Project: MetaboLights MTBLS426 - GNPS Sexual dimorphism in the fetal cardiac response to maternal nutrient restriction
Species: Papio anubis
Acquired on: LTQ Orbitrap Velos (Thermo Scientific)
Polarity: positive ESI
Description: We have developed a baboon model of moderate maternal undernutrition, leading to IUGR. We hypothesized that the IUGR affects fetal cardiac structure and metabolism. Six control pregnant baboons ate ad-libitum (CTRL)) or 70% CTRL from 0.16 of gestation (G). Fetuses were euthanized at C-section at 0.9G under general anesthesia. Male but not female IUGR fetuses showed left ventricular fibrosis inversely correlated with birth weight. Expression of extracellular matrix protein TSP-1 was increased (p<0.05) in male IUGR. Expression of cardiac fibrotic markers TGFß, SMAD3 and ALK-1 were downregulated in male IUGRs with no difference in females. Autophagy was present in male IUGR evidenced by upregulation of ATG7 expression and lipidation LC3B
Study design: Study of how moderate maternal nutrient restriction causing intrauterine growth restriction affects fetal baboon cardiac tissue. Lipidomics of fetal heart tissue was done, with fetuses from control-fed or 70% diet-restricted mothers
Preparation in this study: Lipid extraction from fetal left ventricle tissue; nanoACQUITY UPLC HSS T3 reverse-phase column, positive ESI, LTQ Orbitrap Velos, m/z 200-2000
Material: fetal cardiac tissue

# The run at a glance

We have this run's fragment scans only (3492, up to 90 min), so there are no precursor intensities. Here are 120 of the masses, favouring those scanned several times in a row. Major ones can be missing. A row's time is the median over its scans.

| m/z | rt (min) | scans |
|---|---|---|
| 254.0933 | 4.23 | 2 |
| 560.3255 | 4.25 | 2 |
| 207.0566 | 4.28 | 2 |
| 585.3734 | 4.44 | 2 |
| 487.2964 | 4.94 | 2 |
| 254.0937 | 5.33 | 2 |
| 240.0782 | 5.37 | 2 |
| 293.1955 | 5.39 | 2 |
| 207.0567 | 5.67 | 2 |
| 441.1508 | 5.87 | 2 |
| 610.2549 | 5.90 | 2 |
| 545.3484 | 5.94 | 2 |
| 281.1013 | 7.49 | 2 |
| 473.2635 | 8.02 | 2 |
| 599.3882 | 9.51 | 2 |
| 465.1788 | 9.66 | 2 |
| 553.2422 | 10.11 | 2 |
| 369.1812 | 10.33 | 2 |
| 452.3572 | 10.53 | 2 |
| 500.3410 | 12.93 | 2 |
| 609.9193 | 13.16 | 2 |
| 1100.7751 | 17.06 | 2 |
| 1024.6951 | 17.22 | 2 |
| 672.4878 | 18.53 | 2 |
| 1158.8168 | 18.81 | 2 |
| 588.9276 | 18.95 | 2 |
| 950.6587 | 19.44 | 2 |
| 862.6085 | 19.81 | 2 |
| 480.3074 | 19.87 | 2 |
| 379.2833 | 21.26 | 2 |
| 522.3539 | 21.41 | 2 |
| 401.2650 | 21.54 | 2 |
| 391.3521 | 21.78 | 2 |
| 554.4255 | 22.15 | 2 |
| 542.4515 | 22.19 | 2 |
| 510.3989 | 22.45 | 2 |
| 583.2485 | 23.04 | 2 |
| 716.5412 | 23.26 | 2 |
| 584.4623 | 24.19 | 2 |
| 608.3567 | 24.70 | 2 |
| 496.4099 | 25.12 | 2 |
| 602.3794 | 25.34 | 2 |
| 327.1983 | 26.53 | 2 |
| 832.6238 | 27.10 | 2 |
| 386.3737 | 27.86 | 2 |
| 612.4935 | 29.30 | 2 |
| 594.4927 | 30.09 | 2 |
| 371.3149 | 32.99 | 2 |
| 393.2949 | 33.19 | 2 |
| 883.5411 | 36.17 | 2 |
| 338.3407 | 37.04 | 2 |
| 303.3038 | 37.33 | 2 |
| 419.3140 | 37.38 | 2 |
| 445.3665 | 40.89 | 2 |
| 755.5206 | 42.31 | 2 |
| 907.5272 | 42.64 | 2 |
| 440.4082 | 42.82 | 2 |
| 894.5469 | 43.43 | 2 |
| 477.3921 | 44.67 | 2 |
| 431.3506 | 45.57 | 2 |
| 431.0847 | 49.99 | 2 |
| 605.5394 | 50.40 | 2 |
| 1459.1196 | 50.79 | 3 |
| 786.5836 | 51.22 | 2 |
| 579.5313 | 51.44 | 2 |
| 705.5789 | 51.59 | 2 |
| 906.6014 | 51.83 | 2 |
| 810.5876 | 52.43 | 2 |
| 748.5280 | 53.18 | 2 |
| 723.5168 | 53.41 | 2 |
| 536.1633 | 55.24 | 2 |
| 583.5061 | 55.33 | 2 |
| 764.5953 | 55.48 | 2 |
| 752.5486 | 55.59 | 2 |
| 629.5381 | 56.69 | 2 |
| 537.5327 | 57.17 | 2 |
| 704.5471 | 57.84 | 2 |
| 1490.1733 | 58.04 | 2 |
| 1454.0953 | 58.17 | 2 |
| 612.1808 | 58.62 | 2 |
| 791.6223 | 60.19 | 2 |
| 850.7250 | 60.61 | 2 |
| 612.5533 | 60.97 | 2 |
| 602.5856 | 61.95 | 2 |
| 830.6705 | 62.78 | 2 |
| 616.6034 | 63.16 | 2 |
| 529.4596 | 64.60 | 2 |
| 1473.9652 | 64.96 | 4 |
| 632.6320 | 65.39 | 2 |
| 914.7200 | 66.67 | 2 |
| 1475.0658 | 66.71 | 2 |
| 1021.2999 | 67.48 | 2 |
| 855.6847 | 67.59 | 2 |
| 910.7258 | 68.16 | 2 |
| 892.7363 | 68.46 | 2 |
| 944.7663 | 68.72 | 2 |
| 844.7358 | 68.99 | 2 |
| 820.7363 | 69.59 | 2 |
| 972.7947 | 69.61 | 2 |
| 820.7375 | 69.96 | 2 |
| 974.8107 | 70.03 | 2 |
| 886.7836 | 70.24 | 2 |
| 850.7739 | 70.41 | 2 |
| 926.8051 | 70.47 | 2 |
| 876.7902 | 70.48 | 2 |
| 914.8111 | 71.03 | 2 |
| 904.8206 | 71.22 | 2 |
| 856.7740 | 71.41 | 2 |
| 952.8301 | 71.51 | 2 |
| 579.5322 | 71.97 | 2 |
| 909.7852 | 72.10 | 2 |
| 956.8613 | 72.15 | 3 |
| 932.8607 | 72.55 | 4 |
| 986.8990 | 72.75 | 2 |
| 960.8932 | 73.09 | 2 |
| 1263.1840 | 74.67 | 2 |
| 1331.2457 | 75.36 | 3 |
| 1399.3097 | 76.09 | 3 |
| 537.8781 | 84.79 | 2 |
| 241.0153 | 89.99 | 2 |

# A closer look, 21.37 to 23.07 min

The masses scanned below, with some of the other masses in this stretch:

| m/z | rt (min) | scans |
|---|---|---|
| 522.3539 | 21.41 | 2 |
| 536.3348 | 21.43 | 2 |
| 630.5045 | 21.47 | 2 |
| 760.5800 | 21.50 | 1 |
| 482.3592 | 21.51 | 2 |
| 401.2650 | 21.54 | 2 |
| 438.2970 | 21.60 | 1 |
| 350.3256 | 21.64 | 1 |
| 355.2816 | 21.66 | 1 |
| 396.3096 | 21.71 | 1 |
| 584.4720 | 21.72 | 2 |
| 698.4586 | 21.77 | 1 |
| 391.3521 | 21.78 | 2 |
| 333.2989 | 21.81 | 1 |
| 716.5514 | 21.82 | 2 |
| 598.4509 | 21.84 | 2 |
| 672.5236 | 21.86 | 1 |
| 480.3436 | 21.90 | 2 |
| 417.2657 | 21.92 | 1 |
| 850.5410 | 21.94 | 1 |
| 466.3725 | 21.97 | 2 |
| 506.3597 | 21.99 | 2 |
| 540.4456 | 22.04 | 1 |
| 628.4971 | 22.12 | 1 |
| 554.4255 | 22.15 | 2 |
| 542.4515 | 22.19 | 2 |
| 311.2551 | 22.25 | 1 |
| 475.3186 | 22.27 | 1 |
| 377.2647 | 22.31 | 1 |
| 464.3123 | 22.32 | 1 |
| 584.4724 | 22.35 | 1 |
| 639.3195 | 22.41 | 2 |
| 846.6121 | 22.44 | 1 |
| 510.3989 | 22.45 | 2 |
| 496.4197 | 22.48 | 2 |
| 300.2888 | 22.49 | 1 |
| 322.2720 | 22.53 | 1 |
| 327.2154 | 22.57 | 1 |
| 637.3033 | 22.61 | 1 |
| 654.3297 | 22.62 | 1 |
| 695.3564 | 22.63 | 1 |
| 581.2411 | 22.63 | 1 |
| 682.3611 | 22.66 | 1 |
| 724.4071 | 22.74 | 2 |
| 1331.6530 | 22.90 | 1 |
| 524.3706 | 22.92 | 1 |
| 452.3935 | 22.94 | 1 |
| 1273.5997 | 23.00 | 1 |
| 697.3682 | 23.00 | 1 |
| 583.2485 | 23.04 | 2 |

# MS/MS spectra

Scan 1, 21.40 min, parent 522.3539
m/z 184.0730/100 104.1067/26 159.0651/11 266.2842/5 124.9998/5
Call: Lipid: LPC 18:1 (C26H52NO7P, [M+H]+).
Fragment ions: 266.2842 C18H36N+; 184.0730 C5H15NO4P+; 159.0651 C7H11O4+; 124.9998 C2H6O4P+; 104.1067 C5H14NO+

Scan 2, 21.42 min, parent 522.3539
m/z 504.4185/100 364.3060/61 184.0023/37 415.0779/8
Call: Best ion formula, uncertain: C26H53NO7P+. Much of the strong signal is not assigned to this ion.

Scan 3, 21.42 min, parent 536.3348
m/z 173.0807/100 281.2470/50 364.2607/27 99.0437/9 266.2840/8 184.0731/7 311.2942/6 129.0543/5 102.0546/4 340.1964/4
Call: Tentatively the lipid PC 18:1 (C26H51NO8P, [M]+). (p = 0.63).
Fragment ions: 364.2607 C18H39NO4P+; 311.2942 C20H39O2+; 281.2470 C18H33O2+; 266.2840 C18H36N+; 184.0731 C5H15NO4P+; 173.0807 C8H13O4+; 129.0543 C6H9O3+; 102.0546 C4H8NO2+; 99.0437 C5H7O2+

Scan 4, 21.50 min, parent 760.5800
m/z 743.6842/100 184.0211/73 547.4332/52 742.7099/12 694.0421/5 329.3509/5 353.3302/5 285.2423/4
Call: Best ion formula, uncertain: C42H83NO8P+.

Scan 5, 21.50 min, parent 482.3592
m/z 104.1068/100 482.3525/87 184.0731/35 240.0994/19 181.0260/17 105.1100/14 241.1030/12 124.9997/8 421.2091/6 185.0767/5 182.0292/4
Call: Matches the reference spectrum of LPC O-16:0: C24H52NO6P, ion [M+H]+.
Fragment ions: 240.0994 C8H19NO5P+; 184.0731 C5H15NO4P+; 181.0260 C5H10O5P+; 124.9997 C2H6O4P+; 104.1068 C5H14NO+

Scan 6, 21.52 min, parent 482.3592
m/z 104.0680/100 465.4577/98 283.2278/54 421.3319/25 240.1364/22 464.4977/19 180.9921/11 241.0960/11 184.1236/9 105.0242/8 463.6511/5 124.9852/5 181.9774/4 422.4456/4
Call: Composition C24H53NO6P+; not identified further. A better scan would help confirm this.

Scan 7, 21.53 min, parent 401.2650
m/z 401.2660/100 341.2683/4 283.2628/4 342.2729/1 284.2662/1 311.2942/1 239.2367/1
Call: Best ion formula, uncertain: C23H38NaO4+. This ion alone may not settle the call. (p = 0.54).
Fragment ions: 401.2660 precursor; 341.2683 C20H37O4+ loss of C3HNa; 283.2628 C18H35O2+; 239.2367 C16H31O+

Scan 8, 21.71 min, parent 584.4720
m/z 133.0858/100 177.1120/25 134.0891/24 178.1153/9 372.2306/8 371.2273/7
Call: Best ion formula, uncertain: C30H66NO9+. (p = 0.66).
Ranked candidates for C30H62O9 [M+NH4]+: CCCCCCCCCCCCCCOCCOCCOCCOCCOCCOCCOCCOCCO (47%); not listed (53%)
Fragment ions: 371.2273 C16H35O9+; 177.1120 C8H17O4+; 133.0858 C6H13O3+

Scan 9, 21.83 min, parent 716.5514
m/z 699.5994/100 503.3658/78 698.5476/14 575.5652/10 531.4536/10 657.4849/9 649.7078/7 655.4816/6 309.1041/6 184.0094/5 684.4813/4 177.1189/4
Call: Composition C36H78NO12+; not identified further. A better scan would help confirm this.

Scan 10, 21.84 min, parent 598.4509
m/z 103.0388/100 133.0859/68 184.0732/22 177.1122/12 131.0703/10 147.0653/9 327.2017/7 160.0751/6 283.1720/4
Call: Ion C30H64NO10+, likely [M+NH4]+ of C30H60O10; structure open. (p = 0.86).
Ranked candidates for C30H60O10 [M+NH4]+: CCCCCCCCCCCCCCOCCOCCOCCOCCOCCOCCOCCOCC(=O)O (13%); CCCCCCCCCCCCCCOC(=O)COCCOCCOCCOCCOCCOCCOCCO (in silico) (6%); CCCCCCCCCCOCCOCCOCCOCCOCCOCCOCCOCC(=O)OC(C)(C)C (5%); not listed (76%)
Fragment ions: 327.2017 C14H31O8+; 177.1122 C8H17O4+; 160.0751 C10H10NO+; 147.0653 C6H11O4+; 133.0859 C6H13O3+; 131.0703 C6H11O3+; 103.0388 C4H7O3+

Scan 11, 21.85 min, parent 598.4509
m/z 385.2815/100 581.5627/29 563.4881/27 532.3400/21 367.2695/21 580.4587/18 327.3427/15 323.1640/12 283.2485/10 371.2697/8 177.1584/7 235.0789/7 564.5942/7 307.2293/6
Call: Composition C30H64NO10+; not identified further. A better scan would help confirm this.

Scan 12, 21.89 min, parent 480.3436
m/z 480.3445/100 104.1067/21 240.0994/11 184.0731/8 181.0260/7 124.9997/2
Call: Composition C24H51NO6P+; not identified further. (p = 1.00).
Fragment ions: 480.3445 precursor; 240.0994 C8H19NO5P+; 184.0731 C5H15NO4P+; 181.0260 C5H10O5P+; 124.9997 C2H6O4P+; 104.1067 C5H14NO+

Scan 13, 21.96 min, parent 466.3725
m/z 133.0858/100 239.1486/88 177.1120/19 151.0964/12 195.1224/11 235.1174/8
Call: Ion C24H52NO7+, likely [M+NH4]+ of C24H48O7; structure open. (p = 0.78).
Ranked candidates for C24H48O7 [M+NH4]+: CCCCCCCCCCCCCC(=O)OCCOCCOCCOCCOCCO (10%); not listed (90%)
Fragment ions: 239.1486 C10H23O6+; 235.1174 C10H19O6+; 195.1224 C8H19O5+; 151.0964 C6H15O4+

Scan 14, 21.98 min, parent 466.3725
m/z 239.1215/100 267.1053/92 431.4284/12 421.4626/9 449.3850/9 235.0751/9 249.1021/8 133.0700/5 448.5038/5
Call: Best ion formula, uncertain: C24H52NO7+. A better scan would help confirm this. Much of the strong signal is not assigned to this ion.

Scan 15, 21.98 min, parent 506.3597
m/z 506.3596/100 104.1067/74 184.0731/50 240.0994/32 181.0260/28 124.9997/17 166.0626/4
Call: Lipid LPC O-18:2 (C26H52NO6P, [M+H]+); chains and positions are not fixed. (p = 0.94).
Fragment ions: 506.3596 precursor; 240.0994 C8H19NO5P+; 184.0731 C5H15NO4P+; 181.0260 C5H10O5P+; 166.0626 C5H13NO3P+; 124.9997 C2H6O4P+; 104.1067 C5H14NO+

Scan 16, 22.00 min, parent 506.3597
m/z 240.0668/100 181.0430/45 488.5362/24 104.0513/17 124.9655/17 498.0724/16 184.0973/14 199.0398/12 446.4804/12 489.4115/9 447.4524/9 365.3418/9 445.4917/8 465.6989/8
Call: Composition C26H53NO6P+; not identified further. A better scan would help confirm this.

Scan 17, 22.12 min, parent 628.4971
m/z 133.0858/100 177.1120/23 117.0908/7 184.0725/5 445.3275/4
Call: Ion C32H70NO10+, likely [M+NH4]+ of C32H66O10; structure open. (p = 0.75). Likely class: Organooxygen compounds.
Ranked candidates for C32H66O10 [M+NH4]+: CCCCCCCCCCCCCCOCCOCCOCCOCCOCCOCCOCCOCCOCCO (51%); not listed (49%)
Fragment ions: 177.1120 C8H17O4+; 133.0858 C6H13O3+; 117.0908 C6H13O2+

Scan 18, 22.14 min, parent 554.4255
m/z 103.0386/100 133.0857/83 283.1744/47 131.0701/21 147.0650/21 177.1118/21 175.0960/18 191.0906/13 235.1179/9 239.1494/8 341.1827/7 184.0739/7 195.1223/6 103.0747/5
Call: Ion C28H60NO9+, likely [M+NH4]+ of C28H56O9; structure open. (p = 0.95).
Fragment ions: 283.1744 C12H27O7+; 239.1494 C10H23O6+; 235.1179 C10H19O6+; 195.1223 C8H19O5+; 191.0906 C8H15O5+; 177.1118 C8H17O4+; 175.0960 C8H15O4+; 147.0650 C6H11O4+; 133.0857 C6H13O3+; 131.0701 C6H11O3+; 103.0747 C5H11O2+; 103.0386 C4H7O3+

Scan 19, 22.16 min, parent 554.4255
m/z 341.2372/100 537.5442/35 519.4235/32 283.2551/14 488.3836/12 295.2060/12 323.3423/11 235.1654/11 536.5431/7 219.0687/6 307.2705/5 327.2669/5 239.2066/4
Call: Composition C28H60NO9+; not identified further. A better scan would help confirm this. Much of the strong signal is not assigned to this ion.

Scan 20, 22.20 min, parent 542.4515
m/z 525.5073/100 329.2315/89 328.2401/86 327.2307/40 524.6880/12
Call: Best ion formula, uncertain: C28H62NO8+. The selected precursor is its M+2 isotope peak.

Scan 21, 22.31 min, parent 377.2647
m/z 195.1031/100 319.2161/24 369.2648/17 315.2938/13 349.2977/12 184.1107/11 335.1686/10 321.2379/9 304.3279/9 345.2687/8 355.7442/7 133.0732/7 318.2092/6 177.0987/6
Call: Best ion formula, uncertain: C21H38NaO4+.

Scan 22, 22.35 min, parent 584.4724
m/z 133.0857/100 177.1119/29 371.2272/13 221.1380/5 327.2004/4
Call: Best ion formula, uncertain: C30H66NO9+. (p = 0.66).
Ranked candidates for C30H62O9 [M+NH4]+: CCCCCCCCCCCCCCOCCOCCOCCOCCOCCOCCOCCOCCO (47%); not listed (53%)
Fragment ions: 371.2272 C16H35O9+; 327.2004 C14H31O8+; 221.1380 C10H21O5+; 177.1119 C8H17O4+; 133.0857 C6H13O3+

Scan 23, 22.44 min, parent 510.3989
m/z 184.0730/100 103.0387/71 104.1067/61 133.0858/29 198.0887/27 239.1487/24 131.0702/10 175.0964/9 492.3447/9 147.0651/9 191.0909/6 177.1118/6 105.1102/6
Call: By mass alone: 104.1067 C5H14NO+, 103.0387 C4H7O3+. Commonly read as 104.1067 (choline), though other structures fit. Formula: undetermined. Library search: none.

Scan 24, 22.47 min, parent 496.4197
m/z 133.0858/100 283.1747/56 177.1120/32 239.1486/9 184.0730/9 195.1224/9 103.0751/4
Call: Ion C26H58NO7+, likely [M+NH4]+ of C26H54O7; structure open. (p = 0.96). Likely class: Organooxygen compounds.
Ranked candidates for C26H54O7 [M+NH4]+: 3,6,9,12,15,18-Hexaoxadotriacontan-1-ol, CCCCCCCCCCCCCCOCCOCCOCCOCCOCCOCCO (43%); CCCCCCCCCCCCC(C)OCCOCCOCCOCCOCCOCCO (in silico) (7%); not listed (50%)
Fragment ions: 283.1747 C12H27O7+; 239.1486 C10H23O6+; 195.1224 C8H19O5+; 103.0751 C5H11O2+

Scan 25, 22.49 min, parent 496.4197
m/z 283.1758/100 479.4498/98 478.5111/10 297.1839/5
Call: [M+NH4]+ of C26H54O7; a weak lead is 3,6,9,12,15,18-Hexaoxadotriacontan-1-ol, CCCCCCCCCCCCCCOCCOCCOCCOCCOCCOCCO or something close to it. Much of the strong signal is not assigned to this ion.

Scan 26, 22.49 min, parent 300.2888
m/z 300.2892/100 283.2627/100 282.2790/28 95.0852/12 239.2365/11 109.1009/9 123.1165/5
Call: [M+H]+ of C18H37NO2; probably Palmitoylethanolamide, CCCCCCCCCCCCCCCC(=O)NCCO or a near isomer. (p = 0.74).
Fragment ions: 300.2892 precursor; 283.2627 C18H35O2+ loss of NH3; 282.2790 C18H36NO+ loss of H2O; 239.2365 C16H31O+ loss of C2H7NO; 123.1165 C9H15+; 109.1009 C8H13+; 95.0852 C7H11+

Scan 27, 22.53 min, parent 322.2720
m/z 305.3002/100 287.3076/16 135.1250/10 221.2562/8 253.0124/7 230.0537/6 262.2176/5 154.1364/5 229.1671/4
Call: Appears at about the same time as scan 26, and together they fit one molecule, C18H37NO2, as [M+H]+ there and [M+Na]+ here. That would make the ion C18H37NNaO2+.

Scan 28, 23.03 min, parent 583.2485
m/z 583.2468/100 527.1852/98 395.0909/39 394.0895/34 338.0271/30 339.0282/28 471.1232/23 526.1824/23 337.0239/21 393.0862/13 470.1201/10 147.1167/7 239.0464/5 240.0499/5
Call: Mass differences fit C4H8 to 527.1852. By mass alone: 147.1167 C11H15+. Formula: undetermined. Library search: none.

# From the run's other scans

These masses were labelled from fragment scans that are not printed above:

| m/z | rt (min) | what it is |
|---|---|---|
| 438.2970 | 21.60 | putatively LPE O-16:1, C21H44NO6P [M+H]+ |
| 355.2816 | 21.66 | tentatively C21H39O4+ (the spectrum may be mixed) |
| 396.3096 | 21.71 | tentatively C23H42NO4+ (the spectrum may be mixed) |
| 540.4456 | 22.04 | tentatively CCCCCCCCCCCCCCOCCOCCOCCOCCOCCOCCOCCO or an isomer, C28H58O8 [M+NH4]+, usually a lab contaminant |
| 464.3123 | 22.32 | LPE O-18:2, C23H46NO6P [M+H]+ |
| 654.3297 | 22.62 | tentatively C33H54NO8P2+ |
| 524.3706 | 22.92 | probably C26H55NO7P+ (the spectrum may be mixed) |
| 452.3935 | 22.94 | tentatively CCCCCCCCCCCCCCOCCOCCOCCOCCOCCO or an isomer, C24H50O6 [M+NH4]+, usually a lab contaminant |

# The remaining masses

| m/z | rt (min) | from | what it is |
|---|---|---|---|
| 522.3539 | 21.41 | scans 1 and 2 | LPC 18:1, C26H52NO7P [M+H]+ |
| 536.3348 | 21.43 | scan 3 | tentatively PC 18:1, C26H51NO8P [M]+ |
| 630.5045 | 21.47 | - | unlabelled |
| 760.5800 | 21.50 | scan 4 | tentatively C42H83NO8P+, in a PEG-type series, so probably a contaminant |
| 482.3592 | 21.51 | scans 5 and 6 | putatively LPC O-16:0, C24H52NO6P [M+H]+ |
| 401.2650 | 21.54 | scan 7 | tentatively C23H38NaO4+ |
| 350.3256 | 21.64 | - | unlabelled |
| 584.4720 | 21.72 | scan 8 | tentatively C30H66NO9+, in a PEG-type series, so probably a contaminant |
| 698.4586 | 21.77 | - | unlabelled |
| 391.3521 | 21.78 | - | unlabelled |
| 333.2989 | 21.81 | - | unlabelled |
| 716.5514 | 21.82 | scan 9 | probably C36H78NO12+, in a PEG-type series, so probably a contaminant |
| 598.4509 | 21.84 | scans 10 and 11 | probably C30H60O10 [M+NH4]+, in a PEG-type series, so probably a contaminant |
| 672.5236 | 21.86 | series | likely an ethoxylated polymer, one of a series with steps of C2H4O |
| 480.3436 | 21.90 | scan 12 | C24H51NO6P+ |
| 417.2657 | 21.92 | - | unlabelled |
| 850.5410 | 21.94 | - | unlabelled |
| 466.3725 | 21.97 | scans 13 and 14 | probably C24H48O7 [M+NH4]+, in a PEG-type series, so probably a contaminant |
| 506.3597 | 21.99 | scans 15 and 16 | LPC O-18:2, C26H52NO6P [M+H]+ |
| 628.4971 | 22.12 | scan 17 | probably C32H66O10 [M+NH4]+, in a PEG-type series, so probably a contaminant |
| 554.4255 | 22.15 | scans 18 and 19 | probably C28H56O9 [M+NH4]+, in a PEG-type series, so probably a contaminant |
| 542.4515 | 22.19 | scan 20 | perhaps an isotope peak of C28H62NO8+ |
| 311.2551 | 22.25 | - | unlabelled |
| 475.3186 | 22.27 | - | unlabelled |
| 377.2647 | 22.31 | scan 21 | tentatively C21H38NaO4+ |
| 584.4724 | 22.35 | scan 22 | tentatively C30H66NO9+, in a PEG-type series, so probably a contaminant |
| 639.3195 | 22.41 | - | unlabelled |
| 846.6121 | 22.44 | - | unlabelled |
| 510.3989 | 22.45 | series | likely an ethoxylated polymer, one of a series with steps of C2H4O |
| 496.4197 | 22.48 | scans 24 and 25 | tentatively 3,6,9,12,15,18-Hexaoxadotriacontan-1-ol or an isomer, C26H54O7 [M+NH4]+ (the spectrum may be mixed), usually a lab contaminant |
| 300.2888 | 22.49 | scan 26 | likely Palmitoylethanolamide or an isomer, C18H37NO2 [M+H]+ |
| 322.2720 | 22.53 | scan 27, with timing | probably [M+Na]+ of the molecule that gives 300.2888 (likely Palmitoylethanolamide or an isomer) |
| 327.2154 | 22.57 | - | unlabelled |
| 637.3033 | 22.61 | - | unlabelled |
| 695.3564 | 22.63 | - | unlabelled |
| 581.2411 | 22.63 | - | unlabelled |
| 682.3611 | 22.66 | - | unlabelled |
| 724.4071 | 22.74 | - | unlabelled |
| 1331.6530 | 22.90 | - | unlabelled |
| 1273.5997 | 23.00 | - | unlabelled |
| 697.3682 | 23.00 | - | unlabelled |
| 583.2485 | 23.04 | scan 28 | unlabelled |

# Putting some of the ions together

- At 22.49 min, 2 masses probably come from one molecule, likely Palmitoylethanolamide or an isomer (C18H37NO2): 300.2888 [M+H]+ and 322.2720 [M+Na]+.